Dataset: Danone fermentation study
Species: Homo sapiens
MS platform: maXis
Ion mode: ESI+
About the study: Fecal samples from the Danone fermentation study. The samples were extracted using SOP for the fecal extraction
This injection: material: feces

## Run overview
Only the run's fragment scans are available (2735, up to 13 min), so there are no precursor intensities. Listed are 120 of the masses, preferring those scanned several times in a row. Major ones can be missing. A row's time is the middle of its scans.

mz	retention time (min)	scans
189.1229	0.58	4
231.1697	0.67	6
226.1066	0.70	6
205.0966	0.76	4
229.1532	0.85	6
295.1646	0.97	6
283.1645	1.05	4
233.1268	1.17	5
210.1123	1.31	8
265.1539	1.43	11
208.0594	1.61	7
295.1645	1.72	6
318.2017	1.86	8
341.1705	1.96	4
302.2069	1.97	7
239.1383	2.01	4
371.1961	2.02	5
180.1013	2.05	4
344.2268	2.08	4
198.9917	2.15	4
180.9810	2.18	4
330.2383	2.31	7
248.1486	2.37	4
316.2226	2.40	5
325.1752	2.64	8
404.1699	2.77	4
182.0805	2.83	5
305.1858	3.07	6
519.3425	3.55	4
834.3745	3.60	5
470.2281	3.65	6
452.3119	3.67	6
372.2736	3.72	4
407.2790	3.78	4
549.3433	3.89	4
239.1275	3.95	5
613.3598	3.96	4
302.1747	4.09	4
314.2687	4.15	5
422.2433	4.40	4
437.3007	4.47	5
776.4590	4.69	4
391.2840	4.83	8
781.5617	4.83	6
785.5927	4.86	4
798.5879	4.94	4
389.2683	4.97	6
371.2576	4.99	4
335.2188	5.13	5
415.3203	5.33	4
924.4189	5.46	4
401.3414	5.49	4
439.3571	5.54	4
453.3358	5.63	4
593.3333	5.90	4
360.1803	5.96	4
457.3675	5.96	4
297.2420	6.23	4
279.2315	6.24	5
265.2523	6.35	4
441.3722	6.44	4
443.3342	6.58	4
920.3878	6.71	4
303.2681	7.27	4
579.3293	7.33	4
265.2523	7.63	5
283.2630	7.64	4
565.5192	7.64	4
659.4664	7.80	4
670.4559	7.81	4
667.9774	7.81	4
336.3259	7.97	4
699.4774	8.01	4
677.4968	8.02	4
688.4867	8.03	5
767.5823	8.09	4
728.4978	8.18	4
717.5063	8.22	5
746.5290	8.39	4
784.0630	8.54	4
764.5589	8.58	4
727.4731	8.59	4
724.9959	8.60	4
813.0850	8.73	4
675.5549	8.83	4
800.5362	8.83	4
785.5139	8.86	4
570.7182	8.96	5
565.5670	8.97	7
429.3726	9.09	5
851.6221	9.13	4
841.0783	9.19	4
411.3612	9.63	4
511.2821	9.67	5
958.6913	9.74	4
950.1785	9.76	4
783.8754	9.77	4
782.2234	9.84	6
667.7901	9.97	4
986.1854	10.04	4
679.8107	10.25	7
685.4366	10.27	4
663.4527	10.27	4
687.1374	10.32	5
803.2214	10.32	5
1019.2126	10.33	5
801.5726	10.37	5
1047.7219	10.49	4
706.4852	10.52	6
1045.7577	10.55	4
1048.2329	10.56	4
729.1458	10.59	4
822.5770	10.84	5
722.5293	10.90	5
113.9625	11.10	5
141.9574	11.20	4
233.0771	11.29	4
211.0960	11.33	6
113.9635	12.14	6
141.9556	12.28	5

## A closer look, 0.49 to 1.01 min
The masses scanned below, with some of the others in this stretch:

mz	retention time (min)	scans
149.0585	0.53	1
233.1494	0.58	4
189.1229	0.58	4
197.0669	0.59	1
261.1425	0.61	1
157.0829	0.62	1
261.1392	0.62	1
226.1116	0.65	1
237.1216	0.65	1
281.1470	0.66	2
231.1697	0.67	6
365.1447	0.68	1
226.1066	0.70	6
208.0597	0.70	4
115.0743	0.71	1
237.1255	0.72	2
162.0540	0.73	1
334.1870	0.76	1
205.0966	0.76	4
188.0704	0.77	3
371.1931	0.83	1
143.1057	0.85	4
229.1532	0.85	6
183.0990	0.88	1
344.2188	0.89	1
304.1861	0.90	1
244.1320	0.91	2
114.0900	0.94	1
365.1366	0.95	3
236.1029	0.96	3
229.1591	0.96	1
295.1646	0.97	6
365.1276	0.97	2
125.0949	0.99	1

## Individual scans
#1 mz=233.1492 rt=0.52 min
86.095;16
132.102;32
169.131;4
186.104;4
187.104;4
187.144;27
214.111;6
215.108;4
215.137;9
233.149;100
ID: C10H21N2O4+; most likely C10H20N2O4 as [M+H]+. No structure assigned.

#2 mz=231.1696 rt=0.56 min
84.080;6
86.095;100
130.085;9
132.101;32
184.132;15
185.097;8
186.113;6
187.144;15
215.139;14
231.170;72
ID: C11H23N2O3+; most likely C11H22N2O3 as [M+H]+. No structure assigned.

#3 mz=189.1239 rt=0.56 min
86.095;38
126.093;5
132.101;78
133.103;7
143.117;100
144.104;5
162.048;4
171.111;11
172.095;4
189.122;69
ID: C8H17N2O3+; most likely C8H16N2O3 as [M+H]+. No structure assigned. Estimated probability 0.89. Class: Carboxylic acids and derivatives.
Annotated peaks:
86.095 C5H12N+
132.101 C6H14NO2+ loss of C2H3NO
143.117 C7H15N2O+ loss of CH2O2
172.095 C8H14NO3+ loss of NH3
189.122 C8H17N2O3+ precursor
Possible structures for C8H16N2O3 [M+H]+ (probability):
Gly-Ile, CCC(C)C(NC(=O)CN)C(=O)O (14%)
Gly-Leu, CC(C)CC(NC(=O)CN)C(=O)O (12%)
something else (74%)

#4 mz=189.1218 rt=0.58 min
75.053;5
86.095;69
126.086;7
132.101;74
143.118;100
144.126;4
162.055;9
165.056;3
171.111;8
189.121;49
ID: By mass alone: 143.118 C7H15N2O+, 132.101 C6H14NO2+. No formula scored well. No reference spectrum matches.

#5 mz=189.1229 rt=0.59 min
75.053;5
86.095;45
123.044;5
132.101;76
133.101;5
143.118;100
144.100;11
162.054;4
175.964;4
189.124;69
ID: C8H17N2O3+; most likely C8H16N2O3 as [M+H]+. No structure assigned. Estimated probability 0.93. Class: Carboxylic acids and derivatives. This scan alone may not settle the call.
Annotated peaks:
86.095 C5H12N+
132.101 C6H14NO2+ loss of C2H3NO
143.118 C7H15N2O+ loss of CH2O2
189.124 C8H17N2O3+ precursor

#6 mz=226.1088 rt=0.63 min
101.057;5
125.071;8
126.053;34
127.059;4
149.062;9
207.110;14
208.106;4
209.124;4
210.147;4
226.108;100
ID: No formula scored well. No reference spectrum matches.

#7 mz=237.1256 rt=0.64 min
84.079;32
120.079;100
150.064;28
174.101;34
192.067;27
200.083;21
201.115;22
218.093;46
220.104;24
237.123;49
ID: Precursor loses C2H7N to 192.067. No formula scored well. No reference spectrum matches.

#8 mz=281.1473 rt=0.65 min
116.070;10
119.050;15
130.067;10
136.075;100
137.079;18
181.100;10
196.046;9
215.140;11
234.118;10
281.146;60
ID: By mass alone: 136.075 C8H10NO+, 116.070 C5H10NO2+. No formula scored well. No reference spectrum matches.

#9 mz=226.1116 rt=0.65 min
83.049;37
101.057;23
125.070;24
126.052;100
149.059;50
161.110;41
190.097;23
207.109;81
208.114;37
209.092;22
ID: No formula scored well. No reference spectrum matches.

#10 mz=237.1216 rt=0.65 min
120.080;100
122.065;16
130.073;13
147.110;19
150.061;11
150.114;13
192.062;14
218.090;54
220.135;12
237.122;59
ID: Precursor loses C2H7N to 192.062. By mass alone: 120.080 C8H10N+. No formula scored well. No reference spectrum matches.

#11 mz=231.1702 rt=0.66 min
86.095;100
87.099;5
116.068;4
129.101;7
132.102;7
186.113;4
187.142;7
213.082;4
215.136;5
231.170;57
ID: C11H23N2O3+; most likely C11H22N2O3 as [M+H]+. No structure assigned. Much of the strong signal is not assigned to this ion.

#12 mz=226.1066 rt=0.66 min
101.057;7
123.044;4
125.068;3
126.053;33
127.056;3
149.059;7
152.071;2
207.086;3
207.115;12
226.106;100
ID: Tentative composition C11H16NO4+. This scan alone may not settle the call.

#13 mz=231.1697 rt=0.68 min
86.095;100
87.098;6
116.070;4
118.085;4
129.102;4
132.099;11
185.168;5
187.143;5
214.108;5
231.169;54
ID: C11H23N2O3+; most likely C11H22N2O3 as [M+H]+. No structure assigned. Much of the strong signal is not assigned to this ion.

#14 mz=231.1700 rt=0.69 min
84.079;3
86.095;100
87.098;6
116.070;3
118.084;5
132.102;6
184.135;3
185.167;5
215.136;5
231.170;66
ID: C11H23N2O3+; most likely C11H22N2O3 as [M+H]+. No structure assigned. Estimated probability 0.84. Class: Carboxylic acids and derivatives. This scan alone may not settle the call.
Annotated peaks:
86.095 C5H12N+
132.102 C6H14NO2+ loss of C5H9NO
231.170 C11H23N2O3+ precursor

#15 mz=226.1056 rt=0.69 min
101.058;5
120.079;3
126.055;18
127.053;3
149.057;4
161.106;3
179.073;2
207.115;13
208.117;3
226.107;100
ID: By mass alone: 161.106 C10H13N2+, 126.055 C6H8NO2+. No formula scored well. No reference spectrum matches.

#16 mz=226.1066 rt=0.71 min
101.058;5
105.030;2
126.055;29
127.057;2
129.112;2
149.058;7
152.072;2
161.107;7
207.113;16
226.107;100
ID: Tentative composition C11H16NO4+. This scan alone may not settle the call. Estimated probability 0.77.
Annotated peaks:
101.058 C5H9O2+
126.055 C6H8NO2+
149.058 C9H9O2+ loss of C2H7NO2
226.107 C11H16NO4+ precursor

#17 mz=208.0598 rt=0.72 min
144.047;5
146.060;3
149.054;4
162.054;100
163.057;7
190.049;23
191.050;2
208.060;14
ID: C10H10NO4+; most likely C10H9NO4 as [M+H]+. No structure assigned. This scan alone may not settle the call. Estimated probability 0.92.
Annotated peaks:
162.054 C9H8NO2+ loss of CH2O2
190.049 C10H8NO3+ loss of H2O
208.060 C10H10NO4+ precursor

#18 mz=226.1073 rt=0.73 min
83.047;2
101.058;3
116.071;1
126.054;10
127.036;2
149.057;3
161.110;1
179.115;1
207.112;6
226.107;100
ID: Tentative composition C11H16NO4+.

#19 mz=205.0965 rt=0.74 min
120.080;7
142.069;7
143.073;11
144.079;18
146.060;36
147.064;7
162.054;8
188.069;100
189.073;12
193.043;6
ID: [M+H]+ of C11H12N2O2, probably Tryptophan, NC(Cc1c[nH]c2ccccc12)C(=O)O. Estimated probability 0.88.
Annotated peaks:
120.080 C8H10N+ loss of C3H3NO2
143.073 C10H9N+•
144.079 C10H10N+ loss of CH3NO2
162.054 C9H8NO2+ loss of C2H5N
188.069 C11H10NO2+ loss of NH3
Possible structures for C11H12N2O2 [M+H]+ (probability):
Tryptophan, NC(Cc1c[nH]c2ccccc12)C(=O)O (88%)
something else (12%)

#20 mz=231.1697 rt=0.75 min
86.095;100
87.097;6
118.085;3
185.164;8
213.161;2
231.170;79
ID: Tentatively H-Ile-Val-OH, CCC(C)C(N)C(=O)NC(C(=O)O)C(C)C or a related isomer (C11H22N2O3, [M+H]+). Estimated probability 0.51.
Annotated peaks:
86.095 C5H12N+
185.164 C10H21N2O+ loss of CH2O2
231.170 C11H23N2O3+ precursor

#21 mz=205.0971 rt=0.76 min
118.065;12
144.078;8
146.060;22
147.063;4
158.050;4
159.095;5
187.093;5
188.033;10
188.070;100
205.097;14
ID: C11H13N2O2+; most likely C11H12N2O2 as [M+H]+. No structure assigned. Estimated probability 0.88.
Annotated peaks:
118.065 C8H8N+ loss of C3H5NO2
146.060 C9H8NO+ loss of C2H5NO
188.070 C11H10NO2+ loss of NH3
205.097 C11H13N2O2+ precursor
Possible structures for C11H12N2O2 [M+H]+ (probability):
Tryptophan, NC(Cc1c[nH]c2ccccc12)C(=O)O (26%)
2-(1H-indol-3-ylmethylamino)acetic acid, O=C(O)CNCc1c[nH]c2ccccc12 (4%)
something else (70%)

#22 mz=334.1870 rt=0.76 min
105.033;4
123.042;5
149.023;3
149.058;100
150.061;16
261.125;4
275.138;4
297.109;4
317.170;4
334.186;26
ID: No formula scored well. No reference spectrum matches.

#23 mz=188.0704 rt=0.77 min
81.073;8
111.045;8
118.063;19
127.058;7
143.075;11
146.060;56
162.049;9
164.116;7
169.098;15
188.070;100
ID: Appears at about the same time as scan 19, and the two masses fit one molecule, C11H12N2O2, as [M+H]+ there and [M+H-NH3]+ here. The ion is then C11H10NO2+.

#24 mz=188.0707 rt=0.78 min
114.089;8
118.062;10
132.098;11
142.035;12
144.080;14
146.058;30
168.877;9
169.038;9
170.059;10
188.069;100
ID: Comes out with scan 19, and the two masses fit one molecule, C11H12N2O2, as [M+H]+ there and [M+H-NH3]+ here. That would make the ion C11H10NO2+.

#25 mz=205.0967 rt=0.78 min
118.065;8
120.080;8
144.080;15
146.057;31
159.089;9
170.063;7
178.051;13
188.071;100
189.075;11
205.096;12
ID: C11H13N2O2+; most likely C11H12N2O2 as [M+H]+. No structure assigned. Estimated probability 0.81.
Annotated peaks:
118.065 C8H8N+ loss of C3H5NO2
120.080 C8H10N+ loss of C3H3NO2
144.080 C10H10N+ loss of CH3NO2
188.071 C11H10NO2+ loss of NH3
205.096 C11H13N2O2+ precursor
Possible structures for C11H12N2O2 [M+H]+ (probability):
2-(1H-indol-3-ylmethylamino)acetic acid, O=C(O)CNCc1c[nH]c2ccccc12 (15%)
Tryptophan, NC(Cc1c[nH]c2ccccc12)C(=O)O (8%)
something else (77%)

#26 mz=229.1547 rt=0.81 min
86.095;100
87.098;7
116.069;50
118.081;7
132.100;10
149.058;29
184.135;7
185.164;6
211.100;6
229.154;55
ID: C11H21N2O3+; most likely C11H20N2O3 as [M+H]+. No structure assigned. Estimated probability 0.86.
Annotated peaks:
86.095 C5H12N+
116.069 C5H10NO2+
132.100 C6H14NO2+ loss of C5H7NO
185.164 C10H21N2O+ loss of CO2
229.154 C11H21N2O3+ precursor
Possible structures for C11H20N2O3 [M+H]+ (probability):
H-Ile-Pro-OH, CCC(C)C(N)C(=O)N1CCCC1C(=O)O (20%)
Leucylproline, CC(C)CC(N)C(=O)N1CCCC1C(=O)O (19%)
something else (61%)

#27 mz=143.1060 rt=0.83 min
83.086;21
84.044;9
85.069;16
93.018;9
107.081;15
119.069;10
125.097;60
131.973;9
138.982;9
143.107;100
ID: Tentative composition C8H15O2+.

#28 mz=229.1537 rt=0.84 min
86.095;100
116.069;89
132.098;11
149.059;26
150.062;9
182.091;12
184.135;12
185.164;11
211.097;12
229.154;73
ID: Tentative composition C11H21N2O3+. Estimated probability 0.57.
Annotated peaks:
86.095 C5H12N+
116.069 C5H10NO2+
185.164 C10H21N2O+ loss of CO2
229.154 C11H21N2O3+ precursor
Possible structures for C11H20N2O3 [M+H]+ (probability):
Leucylproline, CC(C)CC(N)C(=O)N1CCCC1C(=O)O (9%)
H-Ile-Pro-OH, CCC(C)C(N)C(=O)N1CCCC1C(=O)O (6%)
something else (85%)

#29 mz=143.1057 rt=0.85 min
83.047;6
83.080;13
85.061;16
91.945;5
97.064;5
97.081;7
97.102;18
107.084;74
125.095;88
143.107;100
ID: Precursor loses H2O to 125.095, 2 H2O to 107.084. By mass alone: 125.095 C8H13O+. No formula scored well. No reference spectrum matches.

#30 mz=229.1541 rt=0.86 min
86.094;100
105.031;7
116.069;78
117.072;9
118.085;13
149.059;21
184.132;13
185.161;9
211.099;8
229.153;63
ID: C11H21N2O3+; most likely C11H20N2O3 as [M+H]+. No structure assigned.

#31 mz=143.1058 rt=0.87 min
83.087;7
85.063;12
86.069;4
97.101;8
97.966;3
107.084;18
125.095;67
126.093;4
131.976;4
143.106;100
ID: Precursor loses H2O to 125.095, 2 H2O to 107.084. By mass alone: 97.101 C7H13+. No formula scored well. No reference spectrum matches.

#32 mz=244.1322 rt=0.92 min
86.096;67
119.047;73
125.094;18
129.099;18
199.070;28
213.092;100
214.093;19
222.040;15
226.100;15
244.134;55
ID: By mass alone: 86.096 C5H12N+. No formula scored well. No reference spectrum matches.

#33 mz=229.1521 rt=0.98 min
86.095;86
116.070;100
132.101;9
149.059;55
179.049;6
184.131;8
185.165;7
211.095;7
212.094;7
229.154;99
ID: By mass alone: 132.101 C6H14NO2+, 116.070 C5H10NO2+. No formula scored well. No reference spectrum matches.

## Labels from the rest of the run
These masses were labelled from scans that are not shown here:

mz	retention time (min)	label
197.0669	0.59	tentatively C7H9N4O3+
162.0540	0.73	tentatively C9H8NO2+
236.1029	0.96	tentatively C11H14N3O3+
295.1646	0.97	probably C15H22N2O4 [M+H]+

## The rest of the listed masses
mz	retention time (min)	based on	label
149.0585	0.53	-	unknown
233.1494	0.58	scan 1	probably C10H20N2O4 [M+H]+
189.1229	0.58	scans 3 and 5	probably C8H16N2O3 [M+H]+
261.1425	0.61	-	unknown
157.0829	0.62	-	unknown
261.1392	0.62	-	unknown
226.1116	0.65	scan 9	unknown
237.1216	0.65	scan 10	unknown
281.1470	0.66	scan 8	unknown
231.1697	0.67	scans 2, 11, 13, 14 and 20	tentatively H-Ile-Val-OH or an isomer, C11H22N2O3 [M+H]+
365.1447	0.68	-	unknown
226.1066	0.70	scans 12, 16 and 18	tentatively C11H16NO4+
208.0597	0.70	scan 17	probably C10H9NO4 [M+H]+
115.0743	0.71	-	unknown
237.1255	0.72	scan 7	unknown
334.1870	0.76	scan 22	unknown
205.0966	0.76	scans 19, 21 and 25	likely Tryptophan, C11H12N2O2 [M+H]+
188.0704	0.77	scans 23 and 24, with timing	probably [M+H-NH3]+ of the molecule that gives 205.0966 (likely Tryptophan)
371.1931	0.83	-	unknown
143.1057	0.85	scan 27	tentatively C8H15O2+
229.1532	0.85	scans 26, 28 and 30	probably C11H20N2O3 [M+H]+
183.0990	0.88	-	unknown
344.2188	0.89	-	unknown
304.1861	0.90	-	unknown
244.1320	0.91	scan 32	unknown
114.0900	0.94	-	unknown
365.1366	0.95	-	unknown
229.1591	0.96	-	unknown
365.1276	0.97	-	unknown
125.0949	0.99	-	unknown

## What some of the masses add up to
- At 0.76 min, 2 masses probably come from one molecule, likely Tryptophan (C11H12N2O2): 205.0966 [M+H]+ and 188.0704 [M+H-NH3]+.